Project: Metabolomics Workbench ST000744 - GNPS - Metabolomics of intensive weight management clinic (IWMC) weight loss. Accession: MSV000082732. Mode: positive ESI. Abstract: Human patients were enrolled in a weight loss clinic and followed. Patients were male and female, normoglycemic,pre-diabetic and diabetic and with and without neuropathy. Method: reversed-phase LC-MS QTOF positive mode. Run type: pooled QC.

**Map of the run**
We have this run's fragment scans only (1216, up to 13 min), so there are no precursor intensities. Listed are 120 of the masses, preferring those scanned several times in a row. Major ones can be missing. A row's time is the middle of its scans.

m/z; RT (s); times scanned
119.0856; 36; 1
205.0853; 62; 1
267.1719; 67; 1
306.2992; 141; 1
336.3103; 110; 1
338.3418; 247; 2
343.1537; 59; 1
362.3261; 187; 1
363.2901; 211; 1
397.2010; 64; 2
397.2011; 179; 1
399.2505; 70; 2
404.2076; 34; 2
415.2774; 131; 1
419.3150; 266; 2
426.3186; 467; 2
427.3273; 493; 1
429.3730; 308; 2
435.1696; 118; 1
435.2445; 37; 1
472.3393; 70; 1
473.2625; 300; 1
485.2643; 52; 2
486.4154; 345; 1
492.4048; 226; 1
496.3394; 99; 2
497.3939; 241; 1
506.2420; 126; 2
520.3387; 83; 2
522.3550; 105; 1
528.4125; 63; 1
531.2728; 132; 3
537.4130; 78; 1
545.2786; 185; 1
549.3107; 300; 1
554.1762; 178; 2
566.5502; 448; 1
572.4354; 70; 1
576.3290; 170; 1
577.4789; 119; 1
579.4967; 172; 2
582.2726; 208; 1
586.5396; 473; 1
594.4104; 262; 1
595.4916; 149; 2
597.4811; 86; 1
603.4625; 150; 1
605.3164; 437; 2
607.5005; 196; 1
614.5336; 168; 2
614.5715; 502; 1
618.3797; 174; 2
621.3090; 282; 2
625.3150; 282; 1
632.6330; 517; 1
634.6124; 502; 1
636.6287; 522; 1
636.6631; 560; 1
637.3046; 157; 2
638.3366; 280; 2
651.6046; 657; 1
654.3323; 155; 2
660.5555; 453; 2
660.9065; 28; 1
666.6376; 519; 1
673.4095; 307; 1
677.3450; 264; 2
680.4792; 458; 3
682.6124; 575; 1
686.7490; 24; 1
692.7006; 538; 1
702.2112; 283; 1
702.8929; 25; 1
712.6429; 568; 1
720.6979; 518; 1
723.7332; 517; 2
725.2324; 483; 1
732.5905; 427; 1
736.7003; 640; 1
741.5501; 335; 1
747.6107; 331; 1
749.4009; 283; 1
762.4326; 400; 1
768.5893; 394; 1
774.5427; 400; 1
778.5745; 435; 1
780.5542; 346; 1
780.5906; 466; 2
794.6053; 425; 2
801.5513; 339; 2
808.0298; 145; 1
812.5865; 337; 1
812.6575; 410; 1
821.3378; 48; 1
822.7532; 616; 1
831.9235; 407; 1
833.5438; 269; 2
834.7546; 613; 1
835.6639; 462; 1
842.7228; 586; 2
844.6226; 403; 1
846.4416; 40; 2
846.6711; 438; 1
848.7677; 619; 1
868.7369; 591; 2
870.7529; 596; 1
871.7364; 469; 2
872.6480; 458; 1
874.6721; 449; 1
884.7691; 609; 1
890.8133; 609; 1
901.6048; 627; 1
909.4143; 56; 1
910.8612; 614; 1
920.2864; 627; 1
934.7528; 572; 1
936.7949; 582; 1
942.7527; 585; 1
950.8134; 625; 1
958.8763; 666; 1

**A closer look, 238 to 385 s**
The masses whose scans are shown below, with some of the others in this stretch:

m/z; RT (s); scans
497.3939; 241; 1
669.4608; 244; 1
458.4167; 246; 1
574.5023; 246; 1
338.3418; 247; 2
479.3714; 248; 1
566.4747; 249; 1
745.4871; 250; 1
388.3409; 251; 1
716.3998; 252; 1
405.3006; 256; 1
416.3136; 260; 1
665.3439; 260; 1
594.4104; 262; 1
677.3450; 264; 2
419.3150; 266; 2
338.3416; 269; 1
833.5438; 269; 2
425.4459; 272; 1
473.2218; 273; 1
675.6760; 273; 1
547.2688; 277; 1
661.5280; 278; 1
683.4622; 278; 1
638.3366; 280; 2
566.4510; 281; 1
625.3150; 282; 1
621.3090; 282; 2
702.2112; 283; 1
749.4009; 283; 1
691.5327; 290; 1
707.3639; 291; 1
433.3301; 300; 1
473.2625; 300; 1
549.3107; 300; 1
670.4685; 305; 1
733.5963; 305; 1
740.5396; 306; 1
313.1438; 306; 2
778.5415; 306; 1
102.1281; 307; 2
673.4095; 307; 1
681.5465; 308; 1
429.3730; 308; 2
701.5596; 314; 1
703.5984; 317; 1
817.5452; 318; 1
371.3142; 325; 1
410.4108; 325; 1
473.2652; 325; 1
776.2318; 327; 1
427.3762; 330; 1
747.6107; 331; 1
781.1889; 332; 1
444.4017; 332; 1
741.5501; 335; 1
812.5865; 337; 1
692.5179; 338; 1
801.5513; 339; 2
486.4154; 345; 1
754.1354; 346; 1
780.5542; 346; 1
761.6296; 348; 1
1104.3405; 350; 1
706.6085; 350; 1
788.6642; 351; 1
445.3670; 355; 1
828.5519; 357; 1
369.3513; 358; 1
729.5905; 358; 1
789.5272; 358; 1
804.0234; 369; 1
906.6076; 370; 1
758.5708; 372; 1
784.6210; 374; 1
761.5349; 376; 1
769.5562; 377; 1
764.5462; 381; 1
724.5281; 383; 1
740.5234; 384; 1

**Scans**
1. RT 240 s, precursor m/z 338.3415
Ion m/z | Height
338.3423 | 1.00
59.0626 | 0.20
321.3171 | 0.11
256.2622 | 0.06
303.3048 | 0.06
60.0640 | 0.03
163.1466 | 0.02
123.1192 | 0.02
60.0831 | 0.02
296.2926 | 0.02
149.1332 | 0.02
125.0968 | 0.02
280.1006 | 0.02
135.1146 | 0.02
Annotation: Composition C22H44NO+; not identified further.

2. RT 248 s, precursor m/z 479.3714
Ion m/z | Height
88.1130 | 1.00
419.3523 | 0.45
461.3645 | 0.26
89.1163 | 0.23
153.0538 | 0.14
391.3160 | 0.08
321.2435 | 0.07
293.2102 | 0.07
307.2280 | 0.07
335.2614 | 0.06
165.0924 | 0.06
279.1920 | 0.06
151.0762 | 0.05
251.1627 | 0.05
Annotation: Neutral losses: C2H4O2 to 419.3523. By mass alone: 88.1130 C5H14N+.

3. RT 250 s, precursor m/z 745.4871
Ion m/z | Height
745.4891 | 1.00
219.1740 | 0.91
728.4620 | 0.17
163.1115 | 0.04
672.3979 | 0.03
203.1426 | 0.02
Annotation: [M+NH4]+ of C44H61N3O6; best candidate, uncertain: CC(C)(C)c1cc(Cn2c(=O)n(Cc3cc(C(C)(C)C)c(O)c(C(C)(C)C)c3)c(=O)n(Cc3cc(C(C)(C)C)c(O)c(C(C)(C)C)c3)c2=O)ccc1O. Class: Benzene and substituted derivatives.
Ranked candidates for C44H61N3O6 [M+NH4]+: CC(C)(C)c1cc(Cn2c(=O)n(Cc3cc(C(C)(C)C)c(O)c(C(C)(C)C)c3)c(=O)n(Cc3cc(C(C)(C)C)c(O)c(C(C)(C)C)c3)c2=O)ccc1O: 0.67; not listed: 0.33
Peak assignments: m/z 745.4891 precursor; m/z 728.4620 C44H62N3O6+; m/z 219.1740 C15H23O+; m/z 163.1115 C11H15O+

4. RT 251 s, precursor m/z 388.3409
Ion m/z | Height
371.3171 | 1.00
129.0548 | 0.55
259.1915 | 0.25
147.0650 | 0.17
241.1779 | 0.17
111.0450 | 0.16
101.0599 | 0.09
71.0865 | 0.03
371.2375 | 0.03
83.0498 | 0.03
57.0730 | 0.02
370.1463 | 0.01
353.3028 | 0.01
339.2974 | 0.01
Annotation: [M+NH4]+ of C22H42O4, probably Di(2-ethylhexyl) adipate, CCCCC(CC)COC(=O)CCCCC(=O)OCC(CC)CCCC. Class: Fatty Acyls.
Ranked candidates for C22H42O4 [M+NH4]+: Di(2-ethylhexyl) adipate, CCCCC(CC)COC(=O)CCCCC(=O)OCC(CC)CCCC: 0.85; Dioctyl adipate, CCCCCCCCOC(=O)CCCCC(=O)OCCCCCCCC: 0.07; not listed: 0.08
Peak assignments: m/z 371.3171 C22H43O4+; m/z 259.1915 C14H27O4+ (piece *OC(=O)CCCCC(=O)OCC(CC)CCCC); m/z 147.0650 C6H11O4+; m/z 129.0548 C6H9O3+; m/z 111.0450 C6H7O2+; m/z 101.0599 C5H9O2+

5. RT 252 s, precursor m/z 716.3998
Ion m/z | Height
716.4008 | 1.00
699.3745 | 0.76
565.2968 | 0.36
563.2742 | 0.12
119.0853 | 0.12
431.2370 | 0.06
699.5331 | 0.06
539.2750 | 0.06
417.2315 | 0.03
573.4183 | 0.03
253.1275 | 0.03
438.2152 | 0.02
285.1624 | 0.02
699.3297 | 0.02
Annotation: Ranked ion formulas (unconfirmed): C31H62N3O13S+ 0.08. Neutral losses: NH3 to 699.3745. By mass alone: 119.0853 C9H11+.

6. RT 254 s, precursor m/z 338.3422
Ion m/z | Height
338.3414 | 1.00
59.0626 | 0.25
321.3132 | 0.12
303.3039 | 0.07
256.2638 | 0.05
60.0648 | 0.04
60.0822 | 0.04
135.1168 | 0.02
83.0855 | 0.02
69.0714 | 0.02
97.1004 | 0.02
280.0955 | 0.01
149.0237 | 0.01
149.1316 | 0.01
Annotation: Composition C22H44NO+; not identified further.

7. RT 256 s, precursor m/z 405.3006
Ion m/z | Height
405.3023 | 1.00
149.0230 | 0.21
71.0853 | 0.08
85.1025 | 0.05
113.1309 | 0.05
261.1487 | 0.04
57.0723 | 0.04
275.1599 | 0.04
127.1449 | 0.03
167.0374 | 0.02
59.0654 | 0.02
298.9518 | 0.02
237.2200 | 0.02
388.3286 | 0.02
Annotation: Best ion formula, uncertain: C25H41O4+. This scan alone may not settle the call.
Ranked candidates for C25H40O4 [M+H]+: CC(C)CCCCCCOC(=O)c1ccccc1C(=O)OCCCCCC(C)C: 0.11; 2-O-(6-methylheptyl) 1-O-nonyl benzene-1,2-dicarboxylate, CCCCCCCCCOC(=O)c1ccccc1C(=O)OCCCCCC(C)C: 0.04; CCCCC(CC)COC(=O)c1ccccc1C(=O)OCCCCCCC(C)C: 0.03; not listed: 0.82
Peak assignments: m/z 405.3023 precursor; m/z 261.1487 C16H21O3+; m/z 237.2200 C16H29O+; m/z 149.0230 C8H5O3+; m/z 71.0853 C5H11+

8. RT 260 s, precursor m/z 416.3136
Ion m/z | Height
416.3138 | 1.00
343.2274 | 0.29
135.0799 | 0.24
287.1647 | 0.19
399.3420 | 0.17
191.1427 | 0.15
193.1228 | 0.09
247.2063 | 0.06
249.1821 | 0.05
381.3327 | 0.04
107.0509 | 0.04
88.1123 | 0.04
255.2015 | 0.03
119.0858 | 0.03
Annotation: Composition C26H42NO3+; not identified further. Class: Benzene and substituted derivatives.
Ranked candidates for C26H38O3 [M+NH4]+: CC(C)(C)c1ccc(OCCCOCCCOc2ccc(C(C)(C)C)cc2)cc1 (in silico): 0.11; not listed: 0.89
Peak assignments: m/z 416.3138 precursor; m/z 343.2274 C22H31O3+; m/z 287.1647 C18H23O3+; m/z 247.2063 C17H27O+; m/z 193.1228 C12H17O2+; m/z 191.1427 C13H19O+; m/z 135.0799 C9H11O+; m/z 119.0858 C9H11+

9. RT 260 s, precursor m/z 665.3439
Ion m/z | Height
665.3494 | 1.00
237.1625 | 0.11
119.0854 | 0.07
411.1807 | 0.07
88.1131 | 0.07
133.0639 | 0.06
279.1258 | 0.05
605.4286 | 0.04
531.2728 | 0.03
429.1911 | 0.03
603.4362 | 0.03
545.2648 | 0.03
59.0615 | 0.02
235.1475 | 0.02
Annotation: By mass alone: 119.0854 C9H11+, 88.1131 C5H14N+.

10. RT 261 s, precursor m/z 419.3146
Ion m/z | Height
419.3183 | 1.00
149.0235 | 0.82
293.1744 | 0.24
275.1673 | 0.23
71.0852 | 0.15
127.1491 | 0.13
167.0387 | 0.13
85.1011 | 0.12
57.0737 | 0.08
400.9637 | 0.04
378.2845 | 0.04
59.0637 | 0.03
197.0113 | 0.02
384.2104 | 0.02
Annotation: Likely Diisononyl phthalate, CC(C)CCCCCCOC(=O)c1ccccc1C(=O)OCCCCCCC(C)C or a close isomer (C26H42O4, [M+H]+). Class: Benzene and substituted derivatives.
Peak assignments: m/z 419.3183 precursor; m/z 293.1744 C17H25O4+; m/z 149.0235 C8H5O3+; m/z 127.1491 C9H19+; m/z 85.1011 C6H13+; m/z 71.0852 C5H11+

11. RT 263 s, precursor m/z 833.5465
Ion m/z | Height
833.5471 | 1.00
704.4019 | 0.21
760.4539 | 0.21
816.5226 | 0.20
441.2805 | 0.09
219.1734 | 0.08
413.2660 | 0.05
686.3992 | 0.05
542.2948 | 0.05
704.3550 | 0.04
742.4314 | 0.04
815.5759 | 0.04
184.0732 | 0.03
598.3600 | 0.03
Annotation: Neutral losses: NH3 to 816.5226.

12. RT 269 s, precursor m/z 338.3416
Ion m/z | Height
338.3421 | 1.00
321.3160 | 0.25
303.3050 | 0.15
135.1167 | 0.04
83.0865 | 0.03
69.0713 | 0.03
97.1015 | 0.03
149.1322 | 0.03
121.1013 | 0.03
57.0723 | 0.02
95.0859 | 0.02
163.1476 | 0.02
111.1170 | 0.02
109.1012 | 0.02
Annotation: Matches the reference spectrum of FA 22:1 amide: C22H43NO, ion [M+H]+. Belongs to fatty acid amide.
Peak assignments: m/z 338.3421 precursor; m/z 321.3160 C22H41O+; m/z 303.3050 C22H39+; m/z 163.1476 C12H19+; m/z 149.1322 C11H17+; m/z 135.1167 C10H15+; m/z 121.1013 C9H13+; m/z 111.1170 C8H15+; m/z 109.1012 C8H13+; m/z 97.1015 C7H13+; m/z 95.0859 C7H11+; m/z 83.0865 C6H11+

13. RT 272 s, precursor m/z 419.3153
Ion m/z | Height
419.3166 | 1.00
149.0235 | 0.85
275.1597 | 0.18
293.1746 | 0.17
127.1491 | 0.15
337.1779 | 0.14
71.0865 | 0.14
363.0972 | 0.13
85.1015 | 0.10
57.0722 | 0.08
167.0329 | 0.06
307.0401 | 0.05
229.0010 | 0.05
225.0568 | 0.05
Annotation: Likely formula C26H42O4 ([M+H]+, ion C26H43O4+). Class: Benzene and substituted derivatives. This scan alone may not settle the call.
Ranked candidates for C26H42O4 [M+H]+: Diisononyl phthalate, CC(C)CCCCCCOC(=O)c1ccccc1C(=O)OCCCCCCC(C)C: 0.07; Bis(3,5,5-trimethylhexyl) phthalate, CC(CCOC(=O)c1ccccc1C(=O)OCCC(C)CC(C)(C)C)CC(C)(C)C: 0.05; bis(4,6-dimethylheptyl) benzene-1,2-dicarboxylate, CC(C)CC(C)CCCOC(=O)c1ccccc1C(=O)OCCCC(C)CC(C)C: 0.05; bis(4,5-dimethylheptyl) benzene-1,2-dicarboxylate, CCC(C)C(C)CCCOC(=O)c1ccccc1C(=O)OCCCC(C)C(C)CC: 0.04; not listed: 0.79
Peak assignments: m/z 419.3166 precursor; m/z 293.1746 C17H25O4+; m/z 167.0329 C8H7O4+; m/z 149.0235 C8H5O3+; m/z 127.1491 C9H19+; m/z 85.1015 C6H13+; m/z 71.0865 C5H11+

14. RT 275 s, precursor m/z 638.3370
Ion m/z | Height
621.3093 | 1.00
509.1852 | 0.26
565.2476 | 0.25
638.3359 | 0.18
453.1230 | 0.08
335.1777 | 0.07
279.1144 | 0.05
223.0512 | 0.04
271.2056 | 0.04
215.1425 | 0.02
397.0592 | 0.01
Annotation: Best ion formula, uncertain: C33H54NO7P2+.
Ranked candidates for C33H50O7P2 [M+NH4]+: CC(C)(C)c1ccc(OP2OCC3(CO2)COP(=O)(Oc2ccc(C(C)(C)C)cc2C(C)(C)C)OC3)c(C(C)(C)C)c1: 0.39; not listed: 0.61
Peak assignments: m/z 638.3359 precursor; m/z 621.3093 C33H51O7P2+; m/z 565.2476 C29H43O7P2+; m/z 509.1852 C25H35O7P2+; m/z 453.1230 C21H27O7P2+; m/z 279.1144 C15H20O3P+; m/z 223.0512 C11H12O3P+

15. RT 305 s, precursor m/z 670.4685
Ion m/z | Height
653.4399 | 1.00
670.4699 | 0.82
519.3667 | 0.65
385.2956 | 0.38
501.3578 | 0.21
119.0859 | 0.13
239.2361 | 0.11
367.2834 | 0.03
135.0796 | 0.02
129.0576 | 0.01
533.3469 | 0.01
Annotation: Best ion formula, uncertain: C40H64NO7+.
Peak assignments: m/z 670.4699 precursor; m/z 653.4399 C40H61O7+; m/z 519.3667 C31H51O6+; m/z 501.3578 C31H49O5+; m/z 385.2956 C22H41O5+; m/z 239.2361 C16H31O+; m/z 119.0859 C9H11+

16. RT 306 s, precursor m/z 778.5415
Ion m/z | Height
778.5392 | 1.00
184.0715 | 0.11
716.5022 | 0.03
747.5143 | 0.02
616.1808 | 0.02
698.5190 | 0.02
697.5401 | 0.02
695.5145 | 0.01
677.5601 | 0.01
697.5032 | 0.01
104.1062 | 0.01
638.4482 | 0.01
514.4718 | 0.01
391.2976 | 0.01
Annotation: Fragments are those of a phosphatidylcholine. Mass fits PC 36:6, C44H76NO8P, as [M+H]+. Only the total of carbons and double bonds is known.
Peak assignments: m/z 778.5392 precursor; m/z 747.5143 C43H74NO7P+•; m/z 716.5022 C42H71NO6P+; m/z 698.5190 C40H75O7P+•; m/z 104.1062 C5H14NO+

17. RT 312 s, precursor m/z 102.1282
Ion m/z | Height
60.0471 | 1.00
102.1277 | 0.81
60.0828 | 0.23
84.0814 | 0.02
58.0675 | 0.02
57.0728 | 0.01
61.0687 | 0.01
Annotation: Best ion formula, uncertain: C6H16N+.

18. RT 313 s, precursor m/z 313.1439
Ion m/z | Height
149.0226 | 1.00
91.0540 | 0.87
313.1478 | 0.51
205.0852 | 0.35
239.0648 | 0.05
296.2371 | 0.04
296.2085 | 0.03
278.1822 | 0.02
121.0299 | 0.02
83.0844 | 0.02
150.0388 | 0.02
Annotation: Ranked ion formulas (unconfirmed): C19H21O4+ 0.87. If right, neutral C19H20O4, [M+H]+. Under C19H21O4+: fragment formulas: 205.0852 C12H13O3+, 149.0226 C8H5O3+, 91.0540 C7H7+.

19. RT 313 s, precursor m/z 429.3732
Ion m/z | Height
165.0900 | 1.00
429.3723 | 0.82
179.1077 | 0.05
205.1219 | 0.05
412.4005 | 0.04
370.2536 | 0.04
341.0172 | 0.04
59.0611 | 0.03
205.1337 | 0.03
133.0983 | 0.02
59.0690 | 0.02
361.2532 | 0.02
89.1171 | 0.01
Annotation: Ranked ion formulas (unconfirmed): C29H49O2+ 0.85. Under C29H49O2+: fragments: 205.1219 C13H17O2+, 179.1077 C11H15O2+, 165.0900 C10H13O2+.

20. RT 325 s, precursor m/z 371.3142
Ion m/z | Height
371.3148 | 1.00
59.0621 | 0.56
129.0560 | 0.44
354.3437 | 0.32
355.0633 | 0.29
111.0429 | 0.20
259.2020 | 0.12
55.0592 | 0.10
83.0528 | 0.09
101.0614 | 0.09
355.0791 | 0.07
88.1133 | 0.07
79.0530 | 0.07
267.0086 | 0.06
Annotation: Likely formula C22H42O4 ([M+H]+, ion C22H43O4+).

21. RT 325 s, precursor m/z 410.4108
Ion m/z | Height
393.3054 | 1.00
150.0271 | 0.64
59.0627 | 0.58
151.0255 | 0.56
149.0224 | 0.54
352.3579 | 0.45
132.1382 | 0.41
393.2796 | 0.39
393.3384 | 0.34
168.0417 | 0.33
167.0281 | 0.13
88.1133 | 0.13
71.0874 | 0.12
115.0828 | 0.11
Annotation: By mass alone: 132.1382 C7H18NO+.

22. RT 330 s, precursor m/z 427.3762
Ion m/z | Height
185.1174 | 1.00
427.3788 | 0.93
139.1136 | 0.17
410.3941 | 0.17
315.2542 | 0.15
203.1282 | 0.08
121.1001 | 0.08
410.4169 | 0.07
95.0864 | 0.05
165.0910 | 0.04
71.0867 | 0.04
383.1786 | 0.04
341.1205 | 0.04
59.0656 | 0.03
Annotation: Likely formula C26H50O4 ([M+H]+, ion C26H51O4+). Class: Fatty Acyls.
Peak assignments: m/z 427.3788 precursor; m/z 315.2542 C18H35O4+; m/z 203.1282 C10H19O4+; m/z 185.1174 C10H17O3+; m/z 165.0910 C10H13O2+; m/z 121.1001 C9H13+; m/z 95.0864 C7H11+

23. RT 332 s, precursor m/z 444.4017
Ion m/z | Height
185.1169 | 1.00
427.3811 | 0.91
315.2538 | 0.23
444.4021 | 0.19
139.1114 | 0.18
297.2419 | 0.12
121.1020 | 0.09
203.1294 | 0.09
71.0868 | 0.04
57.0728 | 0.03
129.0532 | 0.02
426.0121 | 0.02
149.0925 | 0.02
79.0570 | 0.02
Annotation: Appears at about the same time as scan 22, and together they fit one molecule, C26H50O4, as [M+H]+ there and [M+NH4]+ here. That would make the ion C26H54NO4+.
Peak assignments: m/z 444.4021 precursor; m/z 315.2538 C18H35O4+; m/z 185.1169 C10H17O3+; m/z 139.1114 C9H15O+; m/z 121.1020 C9H13+

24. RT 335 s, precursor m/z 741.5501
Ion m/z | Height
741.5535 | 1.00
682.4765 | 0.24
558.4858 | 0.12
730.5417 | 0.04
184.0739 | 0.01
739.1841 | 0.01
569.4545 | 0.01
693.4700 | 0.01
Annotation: Likely formula C39H79N2O7P ([M+Na]+, ion C39H79N2NaO7P+). Class: Sphingolipids.
Peak assignments: m/z 741.5535 precursor; m/z 682.4765 C36H70NNaO7P+

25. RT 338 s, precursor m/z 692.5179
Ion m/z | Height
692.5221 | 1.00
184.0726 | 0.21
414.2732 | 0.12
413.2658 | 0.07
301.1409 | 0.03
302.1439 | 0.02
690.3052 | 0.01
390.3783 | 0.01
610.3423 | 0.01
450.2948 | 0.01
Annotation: Lipid: PC 29:0 (C37H74NO8P, [M+H]+).
Peak assignments: m/z 692.5221 precursor; m/z 413.2658 C19H42O7P+; m/z 301.1409 C11H26O7P+; m/z 184.0726 C5H15NO4P+

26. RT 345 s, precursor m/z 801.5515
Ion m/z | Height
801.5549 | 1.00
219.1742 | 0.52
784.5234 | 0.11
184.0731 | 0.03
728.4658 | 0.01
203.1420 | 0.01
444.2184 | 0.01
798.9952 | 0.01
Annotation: [M+NH4]+ of C48H69N3O6; best candidate, uncertain: Irganox 3114, CC(C)(C)c1cc(Cn2c(=O)n(Cc3cc(C(C)(C)C)c(O)c(C(C)(C)C)c3)c(=O)n(Cc3cc(C(C)(C)C)c(O)c(C(C)(C)C)c3)c2=O)cc(C(C)(C)C)c1O. Class: Benzene and substituted derivatives.
Ranked candidates for C48H69N3O6 [M+NH4]+: Irganox 3114, CC(C)(C)c1cc(Cn2c(=O)n(Cc3cc(C(C)(C)C)c(O)c(C(C)(C)C)c3)c(=O)n(Cc3cc(C(C)(C)C)c(O)c(C(C)(C)C)c3)c2=O)cc(C(C)(C)C)c1O: 0.65; not listed: 0.35
Peak assignments: m/z 801.5549 precursor; m/z 784.5234 C48H70N3O6+; m/z 219.1742 C15H23O+

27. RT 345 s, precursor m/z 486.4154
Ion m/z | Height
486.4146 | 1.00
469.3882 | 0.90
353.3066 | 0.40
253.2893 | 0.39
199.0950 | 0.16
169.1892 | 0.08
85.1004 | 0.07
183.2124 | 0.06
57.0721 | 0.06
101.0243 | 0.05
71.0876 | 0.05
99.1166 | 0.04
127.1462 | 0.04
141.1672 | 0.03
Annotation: Likely formula C28H52O5 ([M+NH4]+, ion C28H56NO5+).
Peak assignments: m/z 486.4146 precursor; m/z 469.3882 C28H53O5+; m/z 353.3066 C22H41O3+; m/z 253.2893 C18H37+; m/z 199.0950 C10H15O4+; m/z 101.0243 C4H5O3+; m/z 99.1166 C7H15+; m/z 85.1004 C6H13+

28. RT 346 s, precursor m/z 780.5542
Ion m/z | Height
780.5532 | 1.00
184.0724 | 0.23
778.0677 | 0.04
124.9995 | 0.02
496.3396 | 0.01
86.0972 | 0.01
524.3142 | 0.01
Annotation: Fragments are those of a phosphatidylcholine. Mass fits PC 36:5, C44H78NO8P, as [M+H]+. Only the total of carbons and double bonds is known.
Peak assignments: m/z 780.5532 precursor; m/z 496.3396 C24H51NO7P+; m/z 184.0724 C5H15NO4P+; m/z 124.9995 C2H6O4P+

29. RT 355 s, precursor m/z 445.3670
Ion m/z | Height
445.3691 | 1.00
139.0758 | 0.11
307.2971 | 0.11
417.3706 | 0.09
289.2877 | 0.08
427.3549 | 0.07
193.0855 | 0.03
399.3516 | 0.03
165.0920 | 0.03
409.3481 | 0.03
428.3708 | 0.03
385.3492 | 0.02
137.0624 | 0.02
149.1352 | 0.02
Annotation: Composition C29H49O3+; not identified further.
Peak assignments: m/z 445.3691 precursor; m/z 427.3549 C29H47O2+; m/z 417.3706 C28H49O2+; m/z 409.3481 C29H45O+; m/z 289.2877 C21H37+; m/z 193.0855 C11H13O3+; m/z 139.0758 C8H11O2+

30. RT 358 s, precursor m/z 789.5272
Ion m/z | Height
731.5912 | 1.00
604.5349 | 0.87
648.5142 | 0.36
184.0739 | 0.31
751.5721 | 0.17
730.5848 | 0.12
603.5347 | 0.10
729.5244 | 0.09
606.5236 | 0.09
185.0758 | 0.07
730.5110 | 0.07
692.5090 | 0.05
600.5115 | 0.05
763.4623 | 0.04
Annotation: Best ion formula, uncertain: C41H80KN2NaO6P+. This ion alone may not settle the call.

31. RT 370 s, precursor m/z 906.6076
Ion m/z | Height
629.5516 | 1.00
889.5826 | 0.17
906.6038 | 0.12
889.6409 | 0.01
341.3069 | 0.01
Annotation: Tentatively the lipid PI 38:3 (C47H85O13P, [M+NH4]+).
Peak assignments: m/z 906.6038 precursor; m/z 889.5826 C47H86O13P+; m/z 629.5516 C41H73O4+

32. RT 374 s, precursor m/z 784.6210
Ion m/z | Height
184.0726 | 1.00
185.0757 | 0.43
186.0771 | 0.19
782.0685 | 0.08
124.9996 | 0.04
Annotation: Composition C45H87NO7P+; not identified further. Class: Glycerophospholipids.
Peak assignments: m/z 184.0726 C5H15NO4P+

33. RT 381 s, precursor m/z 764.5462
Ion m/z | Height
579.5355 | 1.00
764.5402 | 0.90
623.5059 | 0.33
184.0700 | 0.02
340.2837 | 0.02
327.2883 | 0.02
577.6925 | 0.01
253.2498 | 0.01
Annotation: phosphatidylserine; PS 34:0; C40H78NO10P; [M+H]+.
Peak assignments: m/z 764.5402 precursor; m/z 579.5355 C37H71O4+

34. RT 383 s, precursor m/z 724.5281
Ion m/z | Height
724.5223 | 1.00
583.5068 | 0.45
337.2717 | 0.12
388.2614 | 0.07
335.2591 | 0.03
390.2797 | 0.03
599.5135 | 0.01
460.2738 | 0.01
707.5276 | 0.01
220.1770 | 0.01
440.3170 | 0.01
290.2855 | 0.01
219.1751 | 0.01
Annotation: Tentatively the lipid PE O-36:5 (C41H74NO7P, [M+H]+).
Peak assignments: m/z 724.5223 precursor; m/z 583.5068 C39H67O3+; m/z 390.2797 C27H36NO+; m/z 337.2717 C21H37O3+; m/z 335.2591 C21H35O3+

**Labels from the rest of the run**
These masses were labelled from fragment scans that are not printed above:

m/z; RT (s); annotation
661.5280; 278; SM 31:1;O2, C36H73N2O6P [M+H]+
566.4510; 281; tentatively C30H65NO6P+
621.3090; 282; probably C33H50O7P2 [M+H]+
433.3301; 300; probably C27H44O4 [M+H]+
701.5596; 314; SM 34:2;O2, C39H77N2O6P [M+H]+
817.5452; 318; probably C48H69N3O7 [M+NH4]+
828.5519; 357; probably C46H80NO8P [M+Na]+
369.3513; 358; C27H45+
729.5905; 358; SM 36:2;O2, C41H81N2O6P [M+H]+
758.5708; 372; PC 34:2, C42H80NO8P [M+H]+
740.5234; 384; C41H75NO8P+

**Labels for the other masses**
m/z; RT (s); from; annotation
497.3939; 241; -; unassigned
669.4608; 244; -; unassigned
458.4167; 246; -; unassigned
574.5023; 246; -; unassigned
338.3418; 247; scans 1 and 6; probably C22H44NO+
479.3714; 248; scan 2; unassigned
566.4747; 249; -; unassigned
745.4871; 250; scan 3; tentatively CC(C)(C)c1cc(Cn2c(=O)n(Cc3cc(C(C)(C)C)c(O)c(C(C)(C)C)c3)c(=O)n(Cc3cc(C(C)(C)C)c(O)c(C(C)(C)C)c3)c2=O)ccc1O, C44H61N3O6 [M+NH4]+, usually a lab contaminant
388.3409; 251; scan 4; likely Di(2-ethylhexyl) adipate, C22H42O4 [M+NH4]+, usually a lab contaminant
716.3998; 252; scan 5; unassigned
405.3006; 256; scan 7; tentatively C25H41O4+
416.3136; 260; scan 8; C26H42NO3+
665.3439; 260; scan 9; unassigned
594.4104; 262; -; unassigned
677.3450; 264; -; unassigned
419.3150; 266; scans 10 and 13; likely Diisononyl phthalate or an isomer, C26H42O4 [M+H]+, usually a lab contaminant
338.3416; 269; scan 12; putatively FA 22:1 amide, C22H43NO [M+H]+, usually a lab contaminant
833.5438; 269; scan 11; unassigned
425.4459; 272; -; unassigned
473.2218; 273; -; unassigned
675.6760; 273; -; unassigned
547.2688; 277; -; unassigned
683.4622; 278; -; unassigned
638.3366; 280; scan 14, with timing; probably [M+NH4]+ of the molecule that gives 621.3090 (C33H50O7P2)
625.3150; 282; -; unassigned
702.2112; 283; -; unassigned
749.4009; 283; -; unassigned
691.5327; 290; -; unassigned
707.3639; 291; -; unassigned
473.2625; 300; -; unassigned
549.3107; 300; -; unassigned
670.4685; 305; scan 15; tentatively C40H64NO7+
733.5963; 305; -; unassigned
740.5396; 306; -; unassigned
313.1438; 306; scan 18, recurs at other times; unassigned (perhaps background, or a peak's tail)
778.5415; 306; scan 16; PC 36:6, C44H76NO8P [M+H]+
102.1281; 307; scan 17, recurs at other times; tentatively C6H16N+ (perhaps background, or a peak's tail)
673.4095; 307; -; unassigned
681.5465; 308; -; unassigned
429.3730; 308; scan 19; unassigned
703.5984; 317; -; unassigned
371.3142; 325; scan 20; probably C22H42O4 [M+H]+
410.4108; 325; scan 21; unassigned
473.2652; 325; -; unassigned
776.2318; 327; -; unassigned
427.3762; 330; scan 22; probably C26H50O4 [M+H]+
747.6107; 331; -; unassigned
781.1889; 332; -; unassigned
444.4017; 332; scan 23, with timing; probably [M+NH4]+ of the molecule that gives 427.3762 (C26H50O4)
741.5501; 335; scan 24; probably C39H79N2O7P [M+Na]+
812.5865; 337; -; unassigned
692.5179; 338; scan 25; PC 29:0, C37H74NO8P [M+H]+
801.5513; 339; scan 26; tentatively Irganox 3114, C48H69N3O6 [M+NH4]+, usually a lab contaminant
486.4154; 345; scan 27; probably C28H52O5 [M+NH4]+
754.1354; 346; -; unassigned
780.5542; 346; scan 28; PC 36:5, C44H78NO8P [M+H]+
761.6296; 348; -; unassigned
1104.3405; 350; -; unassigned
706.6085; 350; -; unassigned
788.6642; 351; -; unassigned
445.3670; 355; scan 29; C29H49O3+
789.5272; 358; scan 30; tentatively C41H80KN2NaO6P+
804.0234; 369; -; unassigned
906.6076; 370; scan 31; tentatively PI 38:3, C47H85O13P [M+NH4]+
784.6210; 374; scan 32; C45H87NO7P+
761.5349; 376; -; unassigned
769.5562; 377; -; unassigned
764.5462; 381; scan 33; PS 34:0, C40H78NO10P [M+H]+
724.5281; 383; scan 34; tentatively PE O-36:5, C41H74NO7P [M+H]+

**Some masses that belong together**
- At 282 s, 2 masses probably come from one molecule, C33H50O7P2: 621.3090 [M+H]+ and 638.3366 [M+NH4]+.
- At 330 s, 2 masses probably come from one molecule, C26H50O4: 427.3762 [M+H]+ and 444.4017 [M+NH4]+.